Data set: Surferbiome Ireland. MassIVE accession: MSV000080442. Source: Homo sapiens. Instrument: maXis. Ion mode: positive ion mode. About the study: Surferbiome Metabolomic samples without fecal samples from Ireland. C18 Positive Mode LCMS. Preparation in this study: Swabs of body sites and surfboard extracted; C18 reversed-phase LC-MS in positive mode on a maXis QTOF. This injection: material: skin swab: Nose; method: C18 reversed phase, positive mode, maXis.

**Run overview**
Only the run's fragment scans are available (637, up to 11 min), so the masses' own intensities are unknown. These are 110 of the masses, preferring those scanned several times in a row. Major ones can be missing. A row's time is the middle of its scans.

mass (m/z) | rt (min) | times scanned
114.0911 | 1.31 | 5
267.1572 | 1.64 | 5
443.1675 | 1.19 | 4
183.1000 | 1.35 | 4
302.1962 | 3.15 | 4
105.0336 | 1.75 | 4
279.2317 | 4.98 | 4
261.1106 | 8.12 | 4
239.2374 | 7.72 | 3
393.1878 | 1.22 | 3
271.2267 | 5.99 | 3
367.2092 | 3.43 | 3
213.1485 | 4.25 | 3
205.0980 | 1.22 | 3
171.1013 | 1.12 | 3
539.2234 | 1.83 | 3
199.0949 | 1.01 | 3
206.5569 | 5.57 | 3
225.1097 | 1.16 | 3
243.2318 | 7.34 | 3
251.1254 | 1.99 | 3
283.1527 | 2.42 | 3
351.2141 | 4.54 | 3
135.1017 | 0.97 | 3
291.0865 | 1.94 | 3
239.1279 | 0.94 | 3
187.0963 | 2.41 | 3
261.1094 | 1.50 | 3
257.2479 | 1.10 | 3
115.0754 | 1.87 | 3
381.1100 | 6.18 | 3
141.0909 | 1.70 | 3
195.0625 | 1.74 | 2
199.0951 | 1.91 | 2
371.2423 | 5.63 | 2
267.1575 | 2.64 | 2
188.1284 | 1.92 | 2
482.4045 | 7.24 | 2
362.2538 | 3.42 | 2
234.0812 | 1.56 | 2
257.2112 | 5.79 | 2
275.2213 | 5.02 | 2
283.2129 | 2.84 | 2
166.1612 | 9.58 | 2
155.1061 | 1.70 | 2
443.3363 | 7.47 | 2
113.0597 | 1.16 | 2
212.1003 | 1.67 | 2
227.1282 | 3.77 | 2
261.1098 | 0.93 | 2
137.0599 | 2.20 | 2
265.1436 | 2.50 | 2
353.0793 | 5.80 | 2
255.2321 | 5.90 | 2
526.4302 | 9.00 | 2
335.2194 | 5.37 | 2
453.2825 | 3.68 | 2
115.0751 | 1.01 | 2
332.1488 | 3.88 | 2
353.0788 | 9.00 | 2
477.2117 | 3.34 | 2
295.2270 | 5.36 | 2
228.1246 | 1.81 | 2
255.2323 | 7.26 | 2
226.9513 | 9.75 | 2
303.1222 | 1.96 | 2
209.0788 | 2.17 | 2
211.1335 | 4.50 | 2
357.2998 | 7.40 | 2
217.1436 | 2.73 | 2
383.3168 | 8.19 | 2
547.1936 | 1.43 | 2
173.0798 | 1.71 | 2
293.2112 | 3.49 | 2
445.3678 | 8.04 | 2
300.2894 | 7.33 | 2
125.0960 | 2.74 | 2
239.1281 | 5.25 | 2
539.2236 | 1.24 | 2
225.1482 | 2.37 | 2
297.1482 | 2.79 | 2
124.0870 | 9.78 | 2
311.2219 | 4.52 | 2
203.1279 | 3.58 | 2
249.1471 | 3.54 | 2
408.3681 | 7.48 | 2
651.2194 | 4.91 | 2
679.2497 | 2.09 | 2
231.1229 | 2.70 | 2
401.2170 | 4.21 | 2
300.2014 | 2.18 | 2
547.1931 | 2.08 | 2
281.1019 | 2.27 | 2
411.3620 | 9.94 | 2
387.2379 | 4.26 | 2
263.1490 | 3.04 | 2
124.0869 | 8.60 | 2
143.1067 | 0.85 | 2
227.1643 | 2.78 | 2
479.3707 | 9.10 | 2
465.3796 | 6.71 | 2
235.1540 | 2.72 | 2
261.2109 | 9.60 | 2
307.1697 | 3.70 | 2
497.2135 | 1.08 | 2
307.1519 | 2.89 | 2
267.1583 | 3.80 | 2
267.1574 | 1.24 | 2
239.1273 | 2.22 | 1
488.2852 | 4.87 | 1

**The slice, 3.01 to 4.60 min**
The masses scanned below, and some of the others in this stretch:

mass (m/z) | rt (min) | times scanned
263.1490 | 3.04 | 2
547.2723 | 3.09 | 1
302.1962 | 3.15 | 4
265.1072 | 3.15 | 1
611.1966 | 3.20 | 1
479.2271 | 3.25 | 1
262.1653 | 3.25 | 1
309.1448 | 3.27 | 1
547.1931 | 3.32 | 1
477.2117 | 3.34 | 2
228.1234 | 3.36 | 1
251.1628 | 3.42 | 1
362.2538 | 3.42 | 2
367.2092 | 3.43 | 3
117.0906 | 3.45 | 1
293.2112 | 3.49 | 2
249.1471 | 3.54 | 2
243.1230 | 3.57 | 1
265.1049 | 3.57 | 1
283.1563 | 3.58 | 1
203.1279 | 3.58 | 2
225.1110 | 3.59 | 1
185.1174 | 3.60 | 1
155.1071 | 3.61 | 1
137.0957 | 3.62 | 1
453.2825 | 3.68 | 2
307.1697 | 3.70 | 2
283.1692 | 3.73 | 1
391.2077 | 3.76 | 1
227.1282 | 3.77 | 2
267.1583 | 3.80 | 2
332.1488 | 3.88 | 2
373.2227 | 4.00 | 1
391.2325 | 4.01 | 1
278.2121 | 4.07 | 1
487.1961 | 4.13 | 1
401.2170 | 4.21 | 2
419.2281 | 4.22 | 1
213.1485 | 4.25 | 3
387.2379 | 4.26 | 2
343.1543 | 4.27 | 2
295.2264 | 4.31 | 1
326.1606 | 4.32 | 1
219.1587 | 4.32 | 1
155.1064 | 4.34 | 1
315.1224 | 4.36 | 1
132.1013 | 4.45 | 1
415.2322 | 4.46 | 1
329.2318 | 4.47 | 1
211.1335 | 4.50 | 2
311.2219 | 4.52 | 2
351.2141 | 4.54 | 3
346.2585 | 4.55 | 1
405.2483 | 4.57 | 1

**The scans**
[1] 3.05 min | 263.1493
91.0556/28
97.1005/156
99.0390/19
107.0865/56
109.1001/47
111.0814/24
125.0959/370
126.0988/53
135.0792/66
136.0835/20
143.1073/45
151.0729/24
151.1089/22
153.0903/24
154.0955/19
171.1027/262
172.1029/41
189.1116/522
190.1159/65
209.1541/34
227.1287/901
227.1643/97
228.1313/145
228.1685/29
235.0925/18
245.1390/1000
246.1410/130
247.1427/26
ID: Probably MG 9:1;O2, C12H22O6, as [M+H]+. Estimated probability 0.75.
Peaks:
- 245.1390 = C12H21O5+ (loss of H2O)
- 227.1287 = C12H19O4+ (loss of 2 H2O)
- 189.1116 = C9H17O4+ (loss of C3H6O2)
- 171.1027 = C9H15O3+ (loss of C3H8O3)
- 143.1073 = C8H15O2+ (loss of C4H8O4)
- 125.0959 = C8H13O+ (loss of C4H10O5)
- 107.0865 = C8H11+
- 97.1005 = C7H13+ (loss of C5H10O6)

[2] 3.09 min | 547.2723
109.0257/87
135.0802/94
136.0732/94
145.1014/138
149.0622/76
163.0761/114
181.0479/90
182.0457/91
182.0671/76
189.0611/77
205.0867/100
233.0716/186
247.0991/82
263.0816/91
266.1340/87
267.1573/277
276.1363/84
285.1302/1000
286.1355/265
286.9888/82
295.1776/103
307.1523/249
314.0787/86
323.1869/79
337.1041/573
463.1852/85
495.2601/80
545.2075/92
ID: Comes out with scan 1, and together they fit one molecule, C12H22O6, as [M+H]+ there and [2M+Na]+ here. Probably MG 9:1;O2, C12H22O6, as [2M+Na]+. This ion alone may not settle the call. Estimated probability 0.71.
Peaks:
- 307.1523 = C15H24NaO5+
- 285.1302 = C12H22NaO6+
- 205.0867 = C12H13O3+
- 181.0479 = C7H10NaO4+
- 163.0761 = C10H11O2+
- 145.1014 = C11H13+
- 135.0802 = C9H11O+
- 109.0257 = C4H6NaO2+

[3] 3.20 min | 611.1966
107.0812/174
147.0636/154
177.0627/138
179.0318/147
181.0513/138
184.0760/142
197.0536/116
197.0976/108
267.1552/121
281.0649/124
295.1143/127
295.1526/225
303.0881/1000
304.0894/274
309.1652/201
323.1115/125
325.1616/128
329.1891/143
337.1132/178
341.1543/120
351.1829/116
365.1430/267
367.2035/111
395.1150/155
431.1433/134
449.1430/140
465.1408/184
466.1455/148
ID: Tentatively Hesperidin, COc1ccc(C2CC(=O)c3c(O)cc(OC4OC(COC5OC(C)C(O)C(O)C5O)C(O)C(O)C4O)cc3O2)cc1O or a related isomer (C28H34O15, [M+H]+). Estimated probability 0.52.
Peaks:
- 466.1455 = C22H26O11+•
- 465.1408 = C22H25O11+ (loss of C6H10O4)
- 449.1430 = C22H25O10+ (loss of C6H10O5)
- 365.1430 = C15H25O10+
- 337.1132 = C13H21O10+
- 329.1891 = C24H25O+
- 323.1115 = C16H19O7+
- 309.1652 = C24H21+
- 303.0881 = C16H15O6+
- 295.1526 = C16H23O5+
- 281.0649 = C13H13O7+

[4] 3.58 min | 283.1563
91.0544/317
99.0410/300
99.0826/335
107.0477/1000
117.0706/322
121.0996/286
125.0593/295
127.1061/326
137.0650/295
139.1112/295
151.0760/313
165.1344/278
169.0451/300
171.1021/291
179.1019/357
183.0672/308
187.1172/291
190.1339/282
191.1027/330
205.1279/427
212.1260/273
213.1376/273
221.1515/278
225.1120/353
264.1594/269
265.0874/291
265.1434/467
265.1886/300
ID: Tentative composition C15H23O5+. This scan alone may not settle the call. Much of the strong signal is not assigned to this ion.

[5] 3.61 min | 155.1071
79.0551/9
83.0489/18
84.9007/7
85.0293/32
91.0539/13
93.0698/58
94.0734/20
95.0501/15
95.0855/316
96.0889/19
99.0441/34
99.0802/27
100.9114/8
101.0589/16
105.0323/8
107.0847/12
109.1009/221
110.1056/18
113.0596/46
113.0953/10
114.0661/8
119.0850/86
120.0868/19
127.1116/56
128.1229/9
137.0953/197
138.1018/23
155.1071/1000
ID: Composition C9H15O2+; not identified further. Estimated probability 1.00.
Peaks:
- 155.1071 = precursor
- 137.0953 = C9H13O+ (loss of H2O)
- 127.1116 = C8H15O+ (loss of CO)
- 119.0850 = C9H11+ (loss of 2 H2O)
- 113.0596 = C6H9O2+ (loss of C3H6)
- 109.1009 = C8H13+ (loss of CH2O2)
- 101.0589 = C5H9O2+ (loss of C4H6)
- 99.0802 = C6H11O+ (loss of C3H4O)
- 99.0441 = C5H7O2+ (loss of C4H8)
- 95.0855 = C7H11+ (loss of C2H4O2)
- 95.0501 = C6H7O+ (loss of C3H8O)
- 93.0698 = C7H9+ (loss of C2H6O2)
- 85.0293 = C4H5O2+ (loss of C5H10)
- 83.0489 = C5H7O+ (loss of C4H8O)

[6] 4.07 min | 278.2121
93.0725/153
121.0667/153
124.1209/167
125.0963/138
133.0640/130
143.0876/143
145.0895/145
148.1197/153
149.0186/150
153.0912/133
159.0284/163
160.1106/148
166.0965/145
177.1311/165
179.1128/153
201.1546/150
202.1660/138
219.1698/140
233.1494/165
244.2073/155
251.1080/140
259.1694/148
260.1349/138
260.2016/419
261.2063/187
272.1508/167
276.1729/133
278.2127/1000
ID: C17H28NO2+; most likely C17H27NO2 as [M+H]+. No structure assigned. Much of the strong signal is not assigned to this ion.

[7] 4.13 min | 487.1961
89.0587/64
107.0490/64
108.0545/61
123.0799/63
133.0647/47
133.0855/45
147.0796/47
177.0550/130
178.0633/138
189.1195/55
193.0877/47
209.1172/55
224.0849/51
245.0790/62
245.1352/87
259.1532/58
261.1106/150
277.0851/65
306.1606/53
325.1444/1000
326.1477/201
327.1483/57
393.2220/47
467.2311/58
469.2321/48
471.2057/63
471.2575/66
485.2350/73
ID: Tentative composition C26H31O9+. Estimated probability 0.54.
Peaks:
- 325.1444 = C20H21O4+ (loss of C6H10O5)
- 277.0851 = C18H13O3+
- 261.1106 = C15H17O4+
- 259.1532 = C13H23O5+
- 209.1172 = C12H17O3+
- 178.0633 = C10H10O3+•
- 177.0550 = C10H9O3+
- 147.0796 = C10H11O+
- 133.0855 = C6H13O3+
- 133.0647 = C9H9O+
- 123.0799 = C8H11O+
- 107.0490 = C7H7O+
- 89.0587 = C4H9O2+

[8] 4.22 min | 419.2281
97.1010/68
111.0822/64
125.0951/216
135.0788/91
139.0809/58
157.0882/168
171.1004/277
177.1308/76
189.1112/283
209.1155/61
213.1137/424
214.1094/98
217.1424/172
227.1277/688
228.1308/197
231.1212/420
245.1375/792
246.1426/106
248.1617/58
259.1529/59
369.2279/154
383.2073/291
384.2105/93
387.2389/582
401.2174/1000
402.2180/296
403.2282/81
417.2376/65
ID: Tentative composition C20H35O9+.
Peaks:
- 401.2174 = C20H33O8+ (loss of H2O)
- 383.2073 = C20H31O7+ (loss of 2 H2O)
- 259.1529 = C13H23O5+ (loss of C7H12O4)
- 245.1375 = C12H21O5+ (loss of C8H14O4)
- 231.1212 = C11H19O5+ (loss of C9H16O4)
- 227.1277 = C12H19O4+ (loss of C8H16O5)
- 217.1424 = C11H21O4+
- 189.1112 = C9H17O4+
- 125.0951 = C8H13O+
- 97.1010 = C7H13+

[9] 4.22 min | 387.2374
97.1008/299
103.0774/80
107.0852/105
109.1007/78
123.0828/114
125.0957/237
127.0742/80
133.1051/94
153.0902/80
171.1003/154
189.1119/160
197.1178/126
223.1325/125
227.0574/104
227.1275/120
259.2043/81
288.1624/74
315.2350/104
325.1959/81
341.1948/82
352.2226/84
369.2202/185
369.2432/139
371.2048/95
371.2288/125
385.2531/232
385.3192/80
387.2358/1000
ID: Tentative composition C20H35O7+. This scan alone may not settle the call.

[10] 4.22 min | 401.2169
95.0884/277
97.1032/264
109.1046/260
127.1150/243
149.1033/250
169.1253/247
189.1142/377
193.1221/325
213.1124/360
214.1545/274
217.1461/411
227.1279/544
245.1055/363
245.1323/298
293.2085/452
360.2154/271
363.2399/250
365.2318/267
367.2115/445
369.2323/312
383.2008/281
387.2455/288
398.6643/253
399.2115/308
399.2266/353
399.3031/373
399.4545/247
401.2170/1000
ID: Tentative composition C20H33O8+. This scan alone may not settle the call. Much of the strong signal is not assigned to this ion.

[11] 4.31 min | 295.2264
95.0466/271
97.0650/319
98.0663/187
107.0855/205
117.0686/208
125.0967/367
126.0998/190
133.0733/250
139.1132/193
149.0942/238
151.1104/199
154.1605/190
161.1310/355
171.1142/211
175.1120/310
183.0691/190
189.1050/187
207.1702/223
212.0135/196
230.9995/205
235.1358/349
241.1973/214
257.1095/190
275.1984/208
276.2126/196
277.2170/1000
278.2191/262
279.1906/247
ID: Tentative composition C18H31O3+.

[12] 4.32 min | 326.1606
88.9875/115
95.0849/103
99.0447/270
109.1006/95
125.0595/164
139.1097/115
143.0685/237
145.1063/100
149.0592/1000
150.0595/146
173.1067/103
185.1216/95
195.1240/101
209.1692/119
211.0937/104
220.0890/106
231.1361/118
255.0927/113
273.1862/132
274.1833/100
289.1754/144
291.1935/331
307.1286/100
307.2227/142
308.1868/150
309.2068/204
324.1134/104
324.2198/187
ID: Tentative composition C16H24NO6+. Much of the strong signal is not assigned to this ion.

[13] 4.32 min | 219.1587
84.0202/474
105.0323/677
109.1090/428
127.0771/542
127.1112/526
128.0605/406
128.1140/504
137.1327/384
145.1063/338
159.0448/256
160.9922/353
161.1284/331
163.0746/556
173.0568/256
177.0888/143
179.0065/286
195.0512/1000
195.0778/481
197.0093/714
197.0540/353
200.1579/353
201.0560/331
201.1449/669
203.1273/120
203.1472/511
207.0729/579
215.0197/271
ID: Composition C11H23O4+; not identified further. This scan alone may not settle the call. Much of the strong signal is not assigned to this ion.

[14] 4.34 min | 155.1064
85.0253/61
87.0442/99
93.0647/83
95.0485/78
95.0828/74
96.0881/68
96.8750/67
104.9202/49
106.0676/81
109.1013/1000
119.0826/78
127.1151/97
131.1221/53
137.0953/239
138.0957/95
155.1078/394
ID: C9H15O2+; most likely C9H14O2 as [M+H]+. No structure assigned. This scan alone may not settle the call. Estimated probability 0.91.
Possible structures for C9H14O2 [M+H]+ (probability):
- 39% 2-nonen-4-olide, CCCCCC1C=CC(=O)O1
- 5% 2-butan-2-yl-2,3-dihydropyran-6-one, CCC(C)C1CC=CC(=O)O1
- 3% 2-butyl-3-methyl-2H-furan-5-one, CCCCC1OC(=O)C=C1C
- 53% something else
Peaks:
- 155.1078 = precursor
- 137.0953 = C9H13O+ (loss of H2O)
- 109.1013 = C8H13+ (loss of CH2O2)
- 95.0485 = C6H7O+ (loss of C3H8O)
- 87.0442 = C4H7O2+ (loss of C5H8)

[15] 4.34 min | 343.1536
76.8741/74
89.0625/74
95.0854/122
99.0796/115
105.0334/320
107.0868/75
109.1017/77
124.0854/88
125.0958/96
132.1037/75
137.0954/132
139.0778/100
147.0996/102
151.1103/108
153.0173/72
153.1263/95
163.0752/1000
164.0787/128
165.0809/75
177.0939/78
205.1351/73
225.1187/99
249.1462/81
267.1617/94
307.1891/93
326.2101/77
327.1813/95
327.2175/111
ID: Tentatively Di(propylene glycol) dibenzoate, CC(COCC(C)OC(=O)c1ccccc1)OC(=O)c1ccccc1 or a related isomer (C20H22O5, [M+H]+). Estimated probability 0.57.
Possible structures for C20H22O5 [M+H]+ (probability):
- 43% Di(propylene glycol) dibenzoate, CC(COCC(C)OC(=O)c1ccccc1)OC(=O)c1ccccc1
- 7% 2-(2-benzoyloxypropoxy)propyl benzoate, CC(COC(=O)c1ccccc1)OCC(C)OC(=O)c1ccccc1
- 6% 3-(3-benzoyloxypropoxy)propyl benzoate, O=C(OCCCOCCCOC(=O)c1ccccc1)c1ccccc1
- 44% something else
Peaks:
- 163.0752 = C10H11O2+ (loss of C10H12O3)
- 153.0173 = C7H5O4+ (loss of C13H18O)
- 137.0954 = C9H13O+
- 125.0958 = C8H13O+
- 109.1017 = C8H13+
- 105.0334 = C7H5O+
- 99.0796 = C6H11O+
- 95.0854 = C7H11+

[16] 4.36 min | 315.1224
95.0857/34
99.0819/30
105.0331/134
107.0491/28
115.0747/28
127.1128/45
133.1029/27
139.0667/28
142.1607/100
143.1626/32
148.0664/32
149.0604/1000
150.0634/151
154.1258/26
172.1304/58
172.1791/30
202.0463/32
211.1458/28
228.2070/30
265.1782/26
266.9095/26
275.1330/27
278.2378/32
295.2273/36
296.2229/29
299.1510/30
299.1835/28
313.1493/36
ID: Tentative composition C18H19O5+. Estimated probability 0.70.
Possible structures for C18H18O5 [M+H]+ (probability):
- 43% Diethylene glycol dibenzoate, O=C(OCCOCCOC(=O)c1ccccc1)c1ccccc1
- 57% something else
Peaks:
- 149.0604 = C9H9O2+ (loss of C9H10O3)
- 105.0331 = C7H5O+

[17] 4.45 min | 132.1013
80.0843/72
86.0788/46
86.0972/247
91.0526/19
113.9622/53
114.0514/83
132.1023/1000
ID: Composition C6H14NO2+; not identified further. This scan alone may not settle the call.

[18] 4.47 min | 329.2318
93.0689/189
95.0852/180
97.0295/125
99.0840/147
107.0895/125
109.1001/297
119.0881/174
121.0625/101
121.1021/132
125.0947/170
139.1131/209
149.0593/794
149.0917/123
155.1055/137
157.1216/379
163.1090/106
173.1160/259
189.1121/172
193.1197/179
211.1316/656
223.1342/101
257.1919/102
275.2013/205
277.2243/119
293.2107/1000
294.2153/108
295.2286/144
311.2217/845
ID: C18H33O5+; most likely C18H32O5 as [M+H]+. No structure assigned. Estimated probability 0.80.
Peaks:
- 311.2217 = C18H31O4+ (loss of H2O)
- 293.2107 = C18H29O3+ (loss of 2 H2O)
- 275.2013 = C18H27O2+ (loss of 3 H2O)
- 211.1316 = C12H19O3+ (loss of C6H14O2)
- 189.1121 = C9H17O4+ (loss of C9H16O)
- 157.1216 = C9H17O2+ (loss of C9H16O3)
- 149.0593 = C9H9O2+
- 121.1021 = C9H13+
- 95.0852 = C7H11+
- 93.0689 = C7H9+

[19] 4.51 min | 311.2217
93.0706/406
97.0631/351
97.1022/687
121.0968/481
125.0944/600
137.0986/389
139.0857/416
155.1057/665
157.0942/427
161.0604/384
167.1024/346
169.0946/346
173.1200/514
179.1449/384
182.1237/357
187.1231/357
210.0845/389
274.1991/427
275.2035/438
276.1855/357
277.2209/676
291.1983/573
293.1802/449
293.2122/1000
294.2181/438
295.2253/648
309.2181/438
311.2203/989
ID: Tentative composition C18H31O4+. Much of the strong signal is not assigned to this ion.

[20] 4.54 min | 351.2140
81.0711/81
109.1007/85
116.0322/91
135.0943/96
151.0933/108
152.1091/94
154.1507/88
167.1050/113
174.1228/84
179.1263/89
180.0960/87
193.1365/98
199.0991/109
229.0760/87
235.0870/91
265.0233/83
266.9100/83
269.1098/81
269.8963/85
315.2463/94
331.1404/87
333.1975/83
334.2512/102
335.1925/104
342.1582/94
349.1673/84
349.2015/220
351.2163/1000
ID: Comes out with scan 18, and together they fit one molecule, C18H32O5, as [M+H]+ there and [M+Na]+ here. The ion is then C18H32NaO5+.

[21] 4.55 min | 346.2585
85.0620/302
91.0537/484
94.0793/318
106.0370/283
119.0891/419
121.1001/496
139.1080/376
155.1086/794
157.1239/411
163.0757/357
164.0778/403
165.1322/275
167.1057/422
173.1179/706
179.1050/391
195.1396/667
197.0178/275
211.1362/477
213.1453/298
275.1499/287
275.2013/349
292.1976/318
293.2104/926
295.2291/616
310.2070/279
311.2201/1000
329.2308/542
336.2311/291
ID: Comes out with scan 18, and the two masses fit one molecule, C18H32O5, as [M+H]+ there and [M+NH4]+ here. From this scan alone: Losses from the precursor: NH3 to 329.2308, H2O + NH3 to 311.2201. Low-mass fragments fit 173.1179 C9H17O3+, 91.0537 C7H7+. No confident formula. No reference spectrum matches.

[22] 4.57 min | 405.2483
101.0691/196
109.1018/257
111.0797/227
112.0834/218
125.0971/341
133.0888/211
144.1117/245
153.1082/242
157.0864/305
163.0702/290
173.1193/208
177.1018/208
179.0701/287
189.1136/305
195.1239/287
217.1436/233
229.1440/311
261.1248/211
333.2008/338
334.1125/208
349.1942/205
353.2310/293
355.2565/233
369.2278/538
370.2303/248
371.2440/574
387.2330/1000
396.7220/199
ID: Losses from the precursor: 2 H2O to 369.2278. Low-mass fragments fit 157.0864 C8H13O3+, 125.0971 C8H13O+, 109.1018 C8H13+. No confident formula. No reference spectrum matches.

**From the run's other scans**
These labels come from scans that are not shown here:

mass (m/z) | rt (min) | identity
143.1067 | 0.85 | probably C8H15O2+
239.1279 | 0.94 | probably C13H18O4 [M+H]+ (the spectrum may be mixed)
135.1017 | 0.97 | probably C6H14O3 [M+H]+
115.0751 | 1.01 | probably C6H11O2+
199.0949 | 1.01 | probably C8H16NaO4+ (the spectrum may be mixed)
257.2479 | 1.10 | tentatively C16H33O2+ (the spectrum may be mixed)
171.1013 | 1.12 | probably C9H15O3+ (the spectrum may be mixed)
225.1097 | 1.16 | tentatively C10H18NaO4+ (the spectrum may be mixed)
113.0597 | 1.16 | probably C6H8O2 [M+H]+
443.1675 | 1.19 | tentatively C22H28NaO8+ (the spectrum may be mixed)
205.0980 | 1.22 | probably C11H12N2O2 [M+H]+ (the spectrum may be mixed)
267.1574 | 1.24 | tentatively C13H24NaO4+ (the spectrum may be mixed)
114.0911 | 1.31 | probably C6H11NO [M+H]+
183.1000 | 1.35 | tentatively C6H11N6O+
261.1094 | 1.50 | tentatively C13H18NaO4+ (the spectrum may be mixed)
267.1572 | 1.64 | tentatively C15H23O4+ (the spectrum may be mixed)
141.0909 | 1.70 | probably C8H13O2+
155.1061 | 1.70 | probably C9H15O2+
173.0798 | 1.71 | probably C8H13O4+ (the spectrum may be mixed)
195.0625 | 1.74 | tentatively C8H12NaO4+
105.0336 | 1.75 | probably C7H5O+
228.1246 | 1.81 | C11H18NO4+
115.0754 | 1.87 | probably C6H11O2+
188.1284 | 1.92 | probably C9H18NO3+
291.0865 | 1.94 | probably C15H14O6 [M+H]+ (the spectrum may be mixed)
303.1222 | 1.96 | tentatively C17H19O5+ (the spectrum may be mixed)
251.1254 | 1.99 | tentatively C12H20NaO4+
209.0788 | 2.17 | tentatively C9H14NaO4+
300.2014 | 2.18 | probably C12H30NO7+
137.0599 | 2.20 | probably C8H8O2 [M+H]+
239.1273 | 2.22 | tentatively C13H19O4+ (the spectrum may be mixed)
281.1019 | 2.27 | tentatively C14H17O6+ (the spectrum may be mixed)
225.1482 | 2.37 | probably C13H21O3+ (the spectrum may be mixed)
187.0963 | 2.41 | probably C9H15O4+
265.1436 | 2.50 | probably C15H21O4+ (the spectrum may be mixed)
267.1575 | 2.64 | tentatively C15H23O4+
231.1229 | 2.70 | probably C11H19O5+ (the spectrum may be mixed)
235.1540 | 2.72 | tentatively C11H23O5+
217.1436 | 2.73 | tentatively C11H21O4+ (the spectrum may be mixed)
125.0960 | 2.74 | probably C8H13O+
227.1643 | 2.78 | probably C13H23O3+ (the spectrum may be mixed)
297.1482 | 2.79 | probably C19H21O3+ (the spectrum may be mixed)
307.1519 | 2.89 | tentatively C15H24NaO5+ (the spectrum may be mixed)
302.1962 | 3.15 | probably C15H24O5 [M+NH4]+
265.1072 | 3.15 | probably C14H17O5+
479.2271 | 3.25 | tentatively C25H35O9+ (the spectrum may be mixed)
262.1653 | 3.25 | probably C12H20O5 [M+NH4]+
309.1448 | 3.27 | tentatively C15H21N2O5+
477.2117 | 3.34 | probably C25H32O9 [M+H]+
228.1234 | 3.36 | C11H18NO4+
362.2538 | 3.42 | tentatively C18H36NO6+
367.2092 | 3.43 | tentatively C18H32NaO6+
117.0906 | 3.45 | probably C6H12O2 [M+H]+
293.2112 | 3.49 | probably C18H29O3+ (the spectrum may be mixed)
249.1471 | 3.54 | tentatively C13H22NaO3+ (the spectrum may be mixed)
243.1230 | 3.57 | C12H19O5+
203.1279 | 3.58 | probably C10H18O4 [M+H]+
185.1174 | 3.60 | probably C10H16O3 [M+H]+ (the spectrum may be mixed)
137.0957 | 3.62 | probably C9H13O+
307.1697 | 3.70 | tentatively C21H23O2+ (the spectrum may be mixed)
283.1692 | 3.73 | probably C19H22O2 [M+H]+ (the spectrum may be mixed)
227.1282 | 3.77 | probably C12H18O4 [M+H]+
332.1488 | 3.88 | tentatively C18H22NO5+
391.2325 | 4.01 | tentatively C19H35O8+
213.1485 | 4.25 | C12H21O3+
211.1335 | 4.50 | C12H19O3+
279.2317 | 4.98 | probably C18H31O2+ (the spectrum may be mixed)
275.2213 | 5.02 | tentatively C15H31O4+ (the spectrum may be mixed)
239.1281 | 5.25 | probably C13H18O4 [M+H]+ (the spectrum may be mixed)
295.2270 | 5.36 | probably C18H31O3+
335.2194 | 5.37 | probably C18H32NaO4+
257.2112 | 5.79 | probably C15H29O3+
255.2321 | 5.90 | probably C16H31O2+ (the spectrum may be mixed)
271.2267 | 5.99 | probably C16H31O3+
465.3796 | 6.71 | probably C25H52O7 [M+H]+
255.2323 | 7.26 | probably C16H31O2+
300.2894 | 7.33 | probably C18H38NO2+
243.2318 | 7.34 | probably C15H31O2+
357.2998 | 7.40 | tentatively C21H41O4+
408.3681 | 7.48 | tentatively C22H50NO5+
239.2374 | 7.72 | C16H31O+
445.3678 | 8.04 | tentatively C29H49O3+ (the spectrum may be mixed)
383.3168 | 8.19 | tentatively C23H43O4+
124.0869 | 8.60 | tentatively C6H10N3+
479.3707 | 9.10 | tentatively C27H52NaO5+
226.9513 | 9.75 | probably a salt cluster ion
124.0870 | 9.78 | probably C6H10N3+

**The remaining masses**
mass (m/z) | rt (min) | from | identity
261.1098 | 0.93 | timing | probably [M+Na]+ of the molecule that gives 239.1279 (C13H18O4)
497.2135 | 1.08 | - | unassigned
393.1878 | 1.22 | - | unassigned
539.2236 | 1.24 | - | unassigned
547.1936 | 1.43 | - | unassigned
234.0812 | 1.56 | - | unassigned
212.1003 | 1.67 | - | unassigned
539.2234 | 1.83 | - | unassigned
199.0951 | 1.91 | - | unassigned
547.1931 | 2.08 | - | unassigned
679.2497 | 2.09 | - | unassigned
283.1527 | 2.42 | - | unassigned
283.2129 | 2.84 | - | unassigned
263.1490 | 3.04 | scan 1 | likely MG 9:1;O2, C12H22O6 [M+H]+
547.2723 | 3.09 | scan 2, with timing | probably [2M+Na]+ of the molecule that gives 263.1490 (likely MG 9:1;O2)
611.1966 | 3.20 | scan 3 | tentatively Hesperidin or an isomer, C28H34O15 [M+H]+
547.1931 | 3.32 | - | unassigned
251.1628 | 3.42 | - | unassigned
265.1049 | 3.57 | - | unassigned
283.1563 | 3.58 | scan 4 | tentatively C15H23O5+ (the spectrum may be mixed)
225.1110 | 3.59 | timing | probably [M+Na]+ of the molecule that gives 203.1279 (C10H18O4)
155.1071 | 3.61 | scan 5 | C9H15O2+
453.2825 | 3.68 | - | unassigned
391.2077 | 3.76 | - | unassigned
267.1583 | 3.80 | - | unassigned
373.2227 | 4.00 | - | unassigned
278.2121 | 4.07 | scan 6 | probably C17H27NO2 [M+H]+ (the spectrum may be mixed)
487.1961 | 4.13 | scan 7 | tentatively C26H31O9+
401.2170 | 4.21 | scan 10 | tentatively C20H33O8+ (the spectrum may be mixed)
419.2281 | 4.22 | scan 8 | tentatively C20H35O9+
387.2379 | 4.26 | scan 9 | tentatively C20H35O7+
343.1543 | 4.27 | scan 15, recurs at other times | tentatively Di(propylene glycol) dibenzoate or an isomer, C20H22O5 [M+H]+, usually a lab contaminant (perhaps background, or a peak's tail)
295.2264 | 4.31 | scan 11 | tentatively C18H31O3+
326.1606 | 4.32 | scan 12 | tentatively C16H24NO6+ (the spectrum may be mixed)
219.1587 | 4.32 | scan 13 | probably C11H23O4+ (the spectrum may be mixed)
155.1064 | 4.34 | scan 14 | probably C9H14O2 [M+H]+
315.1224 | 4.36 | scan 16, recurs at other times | tentatively C18H19O5+ (perhaps background, or a peak's tail)
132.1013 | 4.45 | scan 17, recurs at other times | probably C6H14NO2+ (perhaps background, or a peak's tail)
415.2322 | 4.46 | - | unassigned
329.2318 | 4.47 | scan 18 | probably C18H32O5 [M+H]+
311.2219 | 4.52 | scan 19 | tentatively C18H31O4+ (the spectrum may be mixed)
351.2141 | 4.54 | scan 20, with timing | probably [M+Na]+ of the molecule that gives 329.2318 (C18H32O5)
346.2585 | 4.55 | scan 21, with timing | probably [M+NH4]+ of the molecule that gives 329.2318 (C18H32O5)
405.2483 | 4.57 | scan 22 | unassigned
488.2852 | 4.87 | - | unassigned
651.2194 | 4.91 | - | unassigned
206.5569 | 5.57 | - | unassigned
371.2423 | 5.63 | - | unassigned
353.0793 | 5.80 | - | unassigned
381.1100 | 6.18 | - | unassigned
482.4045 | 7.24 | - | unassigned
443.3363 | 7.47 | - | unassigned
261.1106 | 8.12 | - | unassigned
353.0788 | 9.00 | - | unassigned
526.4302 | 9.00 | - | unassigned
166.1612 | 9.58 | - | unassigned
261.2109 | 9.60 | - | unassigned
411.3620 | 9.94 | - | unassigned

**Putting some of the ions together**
- At 0.94 min, 2 masses probably come from one molecule, C13H18O4: 239.1279 [M+H]+ and 261.1098 [M+Na]+.
- At 3.04 min, 2 masses probably come from one molecule, likely MG 9:1;O2 (C12H22O6): 263.1490 [M+H]+ and 547.2723 [2M+Na]+.
- At 3.58 min, 2 masses probably come from one molecule, C10H18O4: 203.1279 [M+H]+ and 225.1110 [M+Na]+.
- At 4.47 min, 3 masses probably come from one molecule, C18H32O5: 329.2318 [M+H]+, 351.2141 [M+Na]+ and 346.2585 [M+NH4]+.